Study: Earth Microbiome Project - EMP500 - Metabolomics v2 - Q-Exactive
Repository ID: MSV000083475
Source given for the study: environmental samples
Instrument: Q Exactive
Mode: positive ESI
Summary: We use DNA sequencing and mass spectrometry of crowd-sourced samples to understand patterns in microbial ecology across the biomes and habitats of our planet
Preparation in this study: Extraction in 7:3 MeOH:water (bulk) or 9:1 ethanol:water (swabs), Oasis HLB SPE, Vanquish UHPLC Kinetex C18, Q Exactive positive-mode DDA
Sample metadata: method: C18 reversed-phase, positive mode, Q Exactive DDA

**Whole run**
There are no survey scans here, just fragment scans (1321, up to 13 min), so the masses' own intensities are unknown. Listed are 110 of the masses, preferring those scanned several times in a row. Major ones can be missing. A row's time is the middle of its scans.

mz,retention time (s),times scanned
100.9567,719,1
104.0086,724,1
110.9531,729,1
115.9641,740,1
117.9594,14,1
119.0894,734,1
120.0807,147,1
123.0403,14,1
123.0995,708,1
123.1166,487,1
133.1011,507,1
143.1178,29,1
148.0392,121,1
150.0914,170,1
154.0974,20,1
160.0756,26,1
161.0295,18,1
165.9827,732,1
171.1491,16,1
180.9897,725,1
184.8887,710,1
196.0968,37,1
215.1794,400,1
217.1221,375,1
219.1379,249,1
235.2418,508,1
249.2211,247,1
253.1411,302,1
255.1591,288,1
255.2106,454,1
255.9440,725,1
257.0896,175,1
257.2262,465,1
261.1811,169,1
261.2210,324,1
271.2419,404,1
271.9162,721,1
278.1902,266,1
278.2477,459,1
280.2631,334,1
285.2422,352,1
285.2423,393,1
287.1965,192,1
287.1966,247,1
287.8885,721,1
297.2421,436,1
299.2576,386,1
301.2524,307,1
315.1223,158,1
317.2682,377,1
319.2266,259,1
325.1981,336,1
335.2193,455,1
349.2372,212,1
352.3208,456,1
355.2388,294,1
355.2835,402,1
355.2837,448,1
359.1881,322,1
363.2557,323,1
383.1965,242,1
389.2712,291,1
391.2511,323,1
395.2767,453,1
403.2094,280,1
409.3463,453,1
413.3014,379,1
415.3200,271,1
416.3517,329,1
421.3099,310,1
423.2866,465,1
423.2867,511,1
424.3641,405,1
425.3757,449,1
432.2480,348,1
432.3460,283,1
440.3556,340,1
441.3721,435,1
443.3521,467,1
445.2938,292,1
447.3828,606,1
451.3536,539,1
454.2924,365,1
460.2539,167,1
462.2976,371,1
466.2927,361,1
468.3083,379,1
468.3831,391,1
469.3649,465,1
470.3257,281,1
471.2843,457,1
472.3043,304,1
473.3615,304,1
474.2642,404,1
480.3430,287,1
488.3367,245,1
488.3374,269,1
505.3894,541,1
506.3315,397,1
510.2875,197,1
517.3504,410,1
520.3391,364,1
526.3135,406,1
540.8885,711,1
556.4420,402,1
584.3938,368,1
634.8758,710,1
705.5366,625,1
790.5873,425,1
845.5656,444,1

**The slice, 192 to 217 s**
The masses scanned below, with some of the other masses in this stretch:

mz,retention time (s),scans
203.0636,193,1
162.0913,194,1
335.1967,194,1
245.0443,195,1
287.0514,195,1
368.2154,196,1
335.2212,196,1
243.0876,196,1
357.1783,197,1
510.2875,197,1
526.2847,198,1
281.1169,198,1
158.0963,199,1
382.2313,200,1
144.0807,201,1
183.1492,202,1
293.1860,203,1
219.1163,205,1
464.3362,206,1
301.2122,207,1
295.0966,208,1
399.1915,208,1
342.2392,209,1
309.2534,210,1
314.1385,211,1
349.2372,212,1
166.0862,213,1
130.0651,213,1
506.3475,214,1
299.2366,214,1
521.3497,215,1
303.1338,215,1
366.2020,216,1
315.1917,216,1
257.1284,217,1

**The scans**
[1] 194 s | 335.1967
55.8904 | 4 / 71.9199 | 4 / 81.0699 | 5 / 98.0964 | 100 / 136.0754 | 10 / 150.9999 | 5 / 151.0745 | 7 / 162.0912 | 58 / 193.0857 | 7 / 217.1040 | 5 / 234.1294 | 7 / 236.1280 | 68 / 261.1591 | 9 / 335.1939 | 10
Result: Formula candidates: C18H27N2O4+ 0.70. Top candidate: [M+H]+ of C18H26N2O4. If C18H27N2O4+: fragment formulas: 261.1591 C15H21N2O2+, 236.1280 C13H18NO3+, 193.0857 C11H13O3+, 162.0912 C10H12NO+, 151.0745 C9H11O2+, 136.0754 C8H10NO+, 98.0964 C6H12N+, 81.0699 C6H9+. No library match.

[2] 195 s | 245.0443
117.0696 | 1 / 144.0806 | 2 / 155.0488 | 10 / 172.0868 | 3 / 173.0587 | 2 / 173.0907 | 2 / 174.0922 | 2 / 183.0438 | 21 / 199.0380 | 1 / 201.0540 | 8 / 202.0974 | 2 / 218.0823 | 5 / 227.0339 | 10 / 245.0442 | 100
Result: [M+H]+ of C13H8O5; best candidate, uncertain: Urolithin C, O=c1oc2cc(O)ccc2c2cc(O)c(O)cc12. Estimated probability 0.50.
Ranked candidates for C13H8O5 [M+H]+: 50% Urolithin C, O=c1oc2cc(O)ccc2c2cc(O)c(O)cc12 | 7% 4,9,10-trihydroxybenzo[c]chromen-6-one, O=c1oc2c(O)cccc2c2c(O)c(O)ccc12 | 43% not listed
Assigned peaks: m/z 245.0442 C13H9O5+ (precursor) | m/z 227.0339 C13H7O4+ | m/z 201.0540 C12H9O3+ | m/z 199.0380 C12H7O3+ | m/z 183.0438 C12H7O2+ | m/z 173.0587 C11H9O2+ | m/z 155.0488 C11H7O+

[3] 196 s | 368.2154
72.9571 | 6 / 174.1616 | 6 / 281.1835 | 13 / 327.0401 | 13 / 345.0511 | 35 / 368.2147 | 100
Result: The ion is C16H31N3NaO5+. This ion alone may not settle the call.

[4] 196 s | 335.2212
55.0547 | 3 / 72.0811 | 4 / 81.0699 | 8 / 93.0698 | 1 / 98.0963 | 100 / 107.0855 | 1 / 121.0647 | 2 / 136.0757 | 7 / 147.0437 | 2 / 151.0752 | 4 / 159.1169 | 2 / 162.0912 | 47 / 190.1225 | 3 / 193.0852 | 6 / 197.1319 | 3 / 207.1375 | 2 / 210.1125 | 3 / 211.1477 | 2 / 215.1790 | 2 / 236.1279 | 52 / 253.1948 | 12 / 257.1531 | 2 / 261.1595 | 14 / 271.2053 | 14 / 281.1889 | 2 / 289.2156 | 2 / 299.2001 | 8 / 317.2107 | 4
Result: Best ion formula, uncertain: C20H31O4+. Much of the strong signal is not assigned to this ion.

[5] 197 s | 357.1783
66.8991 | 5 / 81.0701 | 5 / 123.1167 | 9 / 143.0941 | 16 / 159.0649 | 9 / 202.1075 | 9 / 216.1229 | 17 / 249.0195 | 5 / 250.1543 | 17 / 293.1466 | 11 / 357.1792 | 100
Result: Ion C18H26N2NaO4+, likely [M+Na]+ of C18H26N2O4; structure open. Estimated probability 0.70.
Ranked candidates for C18H26N2O4 [M+Na]+: 15% Proglumide, CCCN(CCC)C(=O)C(CCC(=O)O)NC(=O)c1ccccc1 | 85% not listed
Assigned peaks: m/z 357.1792 C18H26N2NaO4+ (precursor) | m/z 293.1466 C13H22N2NaO4+ | m/z 216.1229 C10H18NO4+ | m/z 202.1075 C9H16NO4+ | m/z 159.0649 C7H11O4+ | m/z 123.1167 C9H15+ | m/z 81.0701 C6H9+

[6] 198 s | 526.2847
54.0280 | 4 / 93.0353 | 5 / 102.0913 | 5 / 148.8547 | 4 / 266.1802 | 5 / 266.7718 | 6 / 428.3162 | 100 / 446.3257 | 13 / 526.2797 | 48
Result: Best ion formula, uncertain: C27H44NO7S+. Estimated probability 0.73. Class: Steroids and steroid derivatives.
Assigned peaks: m/z 526.2797 C27H44NO7S+ (precursor) | m/z 446.3257 C27H44NO4+ | m/z 428.3162 C27H42NO3+ | m/z 102.0913 C5H12NO+

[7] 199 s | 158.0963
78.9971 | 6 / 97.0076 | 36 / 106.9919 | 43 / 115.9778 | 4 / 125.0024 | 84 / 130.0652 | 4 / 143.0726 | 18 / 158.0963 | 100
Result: The ion is C11H12N+. This ion alone may not settle the call. Much of the strong signal is not assigned to this ion.

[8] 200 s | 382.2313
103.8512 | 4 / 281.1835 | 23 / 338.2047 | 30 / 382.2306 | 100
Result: Ion C17H33N3NaO5+, likely [M+Na]+ of C17H33N3O5; structure open. Estimated probability 0.89. Class: Polypeptides.
Assigned peaks: m/z 382.2306 C17H33N3NaO5+ (precursor) | m/z 338.2047 C15H29N3NaO4+ | m/z 281.1835 C13H26N2NaO3+

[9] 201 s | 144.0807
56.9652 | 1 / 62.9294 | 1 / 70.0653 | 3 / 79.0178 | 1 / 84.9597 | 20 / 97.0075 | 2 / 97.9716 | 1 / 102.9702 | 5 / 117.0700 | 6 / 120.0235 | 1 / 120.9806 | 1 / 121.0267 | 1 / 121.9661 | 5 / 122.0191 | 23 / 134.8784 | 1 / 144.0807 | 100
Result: The ion is C10H10N+. This ion alone may not settle the call.

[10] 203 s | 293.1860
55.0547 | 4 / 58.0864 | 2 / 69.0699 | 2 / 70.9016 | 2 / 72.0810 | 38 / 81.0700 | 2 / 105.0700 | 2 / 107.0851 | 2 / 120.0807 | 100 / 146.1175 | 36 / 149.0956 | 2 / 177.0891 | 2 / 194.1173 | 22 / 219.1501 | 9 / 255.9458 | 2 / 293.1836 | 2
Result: Likely CCOC(=O)C(Cc1ccccc1)NC(=O)C(N)C(C)C or a close isomer (C16H24N2O3, [M+H]+). Estimated probability 0.73.
Assigned peaks: m/z 293.1836 C16H25N2O3+ (precursor) | m/z 194.1173 C11H16NO2+ | m/z 146.1175 C7H16NO2+ | m/z 120.0807 C8H10N+ | m/z 72.0810 C4H10N+

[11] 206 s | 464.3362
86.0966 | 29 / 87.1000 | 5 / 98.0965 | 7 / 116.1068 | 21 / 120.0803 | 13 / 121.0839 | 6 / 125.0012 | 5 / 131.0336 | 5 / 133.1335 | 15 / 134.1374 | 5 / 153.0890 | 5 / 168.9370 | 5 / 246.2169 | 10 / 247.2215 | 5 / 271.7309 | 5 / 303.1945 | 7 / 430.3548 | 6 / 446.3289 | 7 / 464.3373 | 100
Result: Small ions: 133.1335 C6H17N2O+, 131.0336 C5H7O4+, 120.0803 C8H10N+, 116.1068 C6H14NO+, 98.0965 C6H12N+, 86.0966 C5H12N+. Often a marker: 120.0803 (phenylalanine immonium), 86.0966 (leucine or isoleucine immonium); isomers are possible. No confident formula. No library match.

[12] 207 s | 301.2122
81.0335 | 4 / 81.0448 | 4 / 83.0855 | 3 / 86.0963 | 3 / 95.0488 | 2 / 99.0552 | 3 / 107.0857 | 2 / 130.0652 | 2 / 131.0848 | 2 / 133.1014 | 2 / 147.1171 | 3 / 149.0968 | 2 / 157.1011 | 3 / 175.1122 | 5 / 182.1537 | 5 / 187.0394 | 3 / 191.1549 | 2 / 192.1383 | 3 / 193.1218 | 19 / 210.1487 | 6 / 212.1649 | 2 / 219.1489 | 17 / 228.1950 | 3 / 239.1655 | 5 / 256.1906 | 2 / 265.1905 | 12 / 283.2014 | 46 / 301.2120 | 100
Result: The ion is C15H29N2O4+. Estimated probability 0.92. Class: Carboxylic acids and derivatives. This scan alone may not settle the call.
Ranked candidates for C15H28N2O4 [M+H]+: 12% 6-amino-2-(9-oxononanoylamino)hexanoic acid, NCCCCC(NC(=O)CCCCCCCC=O)C(=O)O | 7% 6-amino-2-(8-oxononanoylamino)hexanoic acid, CC(=O)CCCCCCC(=O)NC(CCCCN)C(=O)O | 81% not listed
Assigned peaks: m/z 301.2120 C15H29N2O4+ (precursor) | m/z 283.2014 C15H27N2O3+ | m/z 265.1905 C15H25N2O2+ | m/z 256.1906 C14H26NO3+ | m/z 228.1950 C13H26NO2+ | m/z 219.1489 C13H19N2O+ | m/z 212.1649 C12H22NO2+ | m/z 210.1487 C12H20NO2+ | m/z 193.1218 C12H17O2+ | m/z 192.1383 C12H18NO+ | m/z 191.1549 C12H19N2+ | m/z 182.1537 C11H20NO+ | m/z 175.1122 C12H15O+ | m/z 157.1011 C12H13+ | m/z 147.1171 C11H15+ | m/z 133.1014 C10H13+ | m/z 130.0652 C9H8N+ | m/z 99.0552 C4H7N2O+ | m/z 95.0488 C6H7O+ | m/z 86.0963 C5H12N+ | m/z 83.0855 C6H11+ | m/z 81.0448 C4H5N2+ | m/z 81.0335 C5H5O+

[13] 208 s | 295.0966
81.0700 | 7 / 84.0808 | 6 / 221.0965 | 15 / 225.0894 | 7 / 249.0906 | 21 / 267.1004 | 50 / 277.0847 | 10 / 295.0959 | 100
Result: Mass differences fit CH2O2 to 249.0906, C2H2O3 to 221.0965. Small ions: 84.0808 C5H10N+, 81.0700 C6H9+. No confident formula. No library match.

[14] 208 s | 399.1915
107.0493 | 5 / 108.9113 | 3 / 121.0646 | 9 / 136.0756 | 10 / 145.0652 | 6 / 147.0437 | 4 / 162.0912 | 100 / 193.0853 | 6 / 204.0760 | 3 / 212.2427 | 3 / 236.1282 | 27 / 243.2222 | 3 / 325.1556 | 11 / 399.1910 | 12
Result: Ion C22H27N2O5+, likely [M+H]+ of C22H26N2O5; structure open. Estimated probability 0.74.
Assigned peaks: m/z 399.1910 C22H27N2O5+ (precursor) | m/z 236.1282 C13H18NO3+ | m/z 193.0853 C11H13O3+ | m/z 162.0912 C10H12NO+ | m/z 147.0437 C9H7O2+ | m/z 145.0652 C10H9O+ | m/z 136.0756 C8H10NO+ | m/z 121.0646 C8H9O+ | m/z 107.0493 C7H7O+

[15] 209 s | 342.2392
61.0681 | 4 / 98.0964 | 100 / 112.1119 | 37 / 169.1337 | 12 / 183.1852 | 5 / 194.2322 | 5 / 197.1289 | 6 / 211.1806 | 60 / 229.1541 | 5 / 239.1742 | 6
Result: Small ions: 169.1337 C9H17N2O+, 112.1119 C7H14N+, 98.0964 C6H12N+. Formula candidates: C17H32N3O4+ 0.20. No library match.

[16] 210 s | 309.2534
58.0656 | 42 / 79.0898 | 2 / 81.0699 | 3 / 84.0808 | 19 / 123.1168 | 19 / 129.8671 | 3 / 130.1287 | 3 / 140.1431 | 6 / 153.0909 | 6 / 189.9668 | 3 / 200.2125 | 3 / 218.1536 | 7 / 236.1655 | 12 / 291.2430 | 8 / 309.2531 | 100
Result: Ion C18H33N2O2+, likely [M+H]+ of C18H32N2O2; structure open. Estimated probability 0.78.
Assigned peaks: m/z 309.2531 C18H33N2O2+ (precursor) | m/z 291.2430 C18H31N2O+ | m/z 153.0909 C9H13O2+ | m/z 140.1431 C9H18N+ | m/z 123.1168 C9H15+ | m/z 84.0808 C5H10N+ | m/z 81.0699 C6H9+ | m/z 58.0656 C3H8N+

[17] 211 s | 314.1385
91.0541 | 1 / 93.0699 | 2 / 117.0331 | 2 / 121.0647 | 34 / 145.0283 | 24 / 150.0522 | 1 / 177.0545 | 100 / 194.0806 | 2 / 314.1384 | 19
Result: feruloyltyramine, C18H19NO4, [M+H]+, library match (level 2). SMILES COc1cc(C=CC(=O)NCCc2ccc(O)cc2)ccc1O No standard was run, so an isomer is possible.
Assigned peaks: m/z 314.1384 C18H20NO4+ (precursor) | m/z 194.0806 C10H12NO3+ (piece *NC(=O)C=Cc1ccc(O)c(OC)c1) | m/z 177.0545 C10H9O3+ feruloyl acylium | m/z 145.0283 C9H5O2+ | m/z 121.0647 C8H9O+ (piece *CCc1ccc(O)cc1) | m/z 117.0331 C8H5O+ | m/z 93.0699 C7H9+

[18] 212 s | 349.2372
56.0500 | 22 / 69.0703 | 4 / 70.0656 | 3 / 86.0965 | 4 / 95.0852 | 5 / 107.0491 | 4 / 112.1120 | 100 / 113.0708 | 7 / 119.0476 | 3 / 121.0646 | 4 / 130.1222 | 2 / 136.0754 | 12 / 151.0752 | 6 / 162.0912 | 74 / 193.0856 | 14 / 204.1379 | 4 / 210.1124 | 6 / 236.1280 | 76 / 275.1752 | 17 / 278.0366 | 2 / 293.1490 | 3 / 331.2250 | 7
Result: The ion is C21H33O4+. This scan alone may not settle the call. Much of the strong signal is not assigned to this ion.

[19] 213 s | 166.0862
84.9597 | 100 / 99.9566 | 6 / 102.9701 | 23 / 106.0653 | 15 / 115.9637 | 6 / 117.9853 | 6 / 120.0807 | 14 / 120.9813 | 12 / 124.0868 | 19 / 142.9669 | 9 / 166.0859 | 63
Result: The ion is C9H12NO2+. This scan alone may not settle the call. Much of the strong signal is not assigned to this ion.

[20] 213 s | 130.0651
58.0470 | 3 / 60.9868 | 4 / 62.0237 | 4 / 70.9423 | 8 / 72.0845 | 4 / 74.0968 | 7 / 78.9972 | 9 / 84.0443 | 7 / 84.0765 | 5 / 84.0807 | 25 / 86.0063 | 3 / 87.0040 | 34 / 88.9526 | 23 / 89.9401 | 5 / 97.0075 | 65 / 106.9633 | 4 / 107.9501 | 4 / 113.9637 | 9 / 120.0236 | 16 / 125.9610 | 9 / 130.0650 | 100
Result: Best ion formula, uncertain: C9H8N+. Much of the strong signal is not assigned to this ion.

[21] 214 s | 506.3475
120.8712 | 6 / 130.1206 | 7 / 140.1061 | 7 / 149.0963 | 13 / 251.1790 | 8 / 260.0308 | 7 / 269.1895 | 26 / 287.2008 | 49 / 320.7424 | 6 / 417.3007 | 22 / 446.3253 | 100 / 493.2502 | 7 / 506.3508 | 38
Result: Best ion formula, uncertain: C29H48NO6+. Estimated probability 0.76.
Assigned peaks: m/z 506.3508 C29H48NO6+ (precursor) | m/z 446.3253 C27H44NO4+ | m/z 417.3007 C26H41O4+ | m/z 287.2008 C19H27O2+ | m/z 269.1895 C19H25O+ | m/z 251.1790 C19H23+ | m/z 149.0963 C10H13O+ | m/z 140.1061 C8H14NO+

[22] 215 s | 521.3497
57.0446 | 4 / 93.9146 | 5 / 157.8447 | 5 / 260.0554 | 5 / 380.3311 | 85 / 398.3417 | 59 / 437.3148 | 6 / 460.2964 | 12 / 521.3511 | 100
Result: Mass differences fit C2H8NO4P to 380.3311. Formula candidates: C29H50N2O4P+ 0.12. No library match.

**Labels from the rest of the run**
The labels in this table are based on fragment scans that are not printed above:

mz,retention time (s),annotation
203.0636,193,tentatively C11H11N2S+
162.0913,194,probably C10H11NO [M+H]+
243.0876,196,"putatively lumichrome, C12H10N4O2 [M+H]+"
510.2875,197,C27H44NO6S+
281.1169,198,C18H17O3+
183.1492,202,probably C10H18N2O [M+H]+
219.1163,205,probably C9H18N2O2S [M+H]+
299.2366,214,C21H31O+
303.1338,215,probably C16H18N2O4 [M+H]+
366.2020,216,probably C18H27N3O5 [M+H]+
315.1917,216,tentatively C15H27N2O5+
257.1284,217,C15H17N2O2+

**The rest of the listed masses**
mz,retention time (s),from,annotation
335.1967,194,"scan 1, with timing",probably [M+H]+ of the molecule that gives 357.1783 (C18H26N2O4)
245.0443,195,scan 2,"tentatively Urolithin C, C13H8O5 [M+H]+"
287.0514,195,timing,probably [M+2Na-H]+ of the molecule that gives 243.0876 (putatively lumichrome)
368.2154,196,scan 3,probably C16H31N3NaO5+
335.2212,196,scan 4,tentatively C20H31O4+ (the spectrum may be mixed)
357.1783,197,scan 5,probably C18H26N2O4 [M+Na]+
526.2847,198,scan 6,tentatively C27H44NO7S+
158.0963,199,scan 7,probably C11H12N+ (the spectrum may be mixed)
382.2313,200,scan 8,probably C17H33N3O5 [M+Na]+
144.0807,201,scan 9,probably C10H10N+
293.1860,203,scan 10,"likely CCOC(=O)C(Cc1ccccc1)NC(=O)C(N)C(C)C or an isomer, C16H24N2O3 [M+H]+"
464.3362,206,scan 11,not assigned
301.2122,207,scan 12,probably C15H29N2O4+
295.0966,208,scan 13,not assigned
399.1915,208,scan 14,probably C22H26N2O5 [M+H]+
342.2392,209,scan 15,not assigned
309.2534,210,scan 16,probably C18H32N2O2 [M+H]+
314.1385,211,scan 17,"putatively feruloyltyramine, C18H19NO4 [M+H]+"
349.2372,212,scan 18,probably C21H33O4+ (the spectrum may be mixed)
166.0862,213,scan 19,probably C9H12NO2+ (the spectrum may be mixed)
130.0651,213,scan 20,tentatively C9H8N+ (the spectrum may be mixed)
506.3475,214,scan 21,tentatively C29H48NO6+
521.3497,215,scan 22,not assigned

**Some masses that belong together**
- At 196 s, 2 masses probably come from one molecule, putatively lumichrome (C12H10N4O2): 243.0876 [M+H]+ and 287.0514 [M+2Na-H]+.
- At 197 s, 2 masses probably come from one molecule, C18H26N2O4: 357.1783 [M+Na]+ and 335.1967 [M+H]+.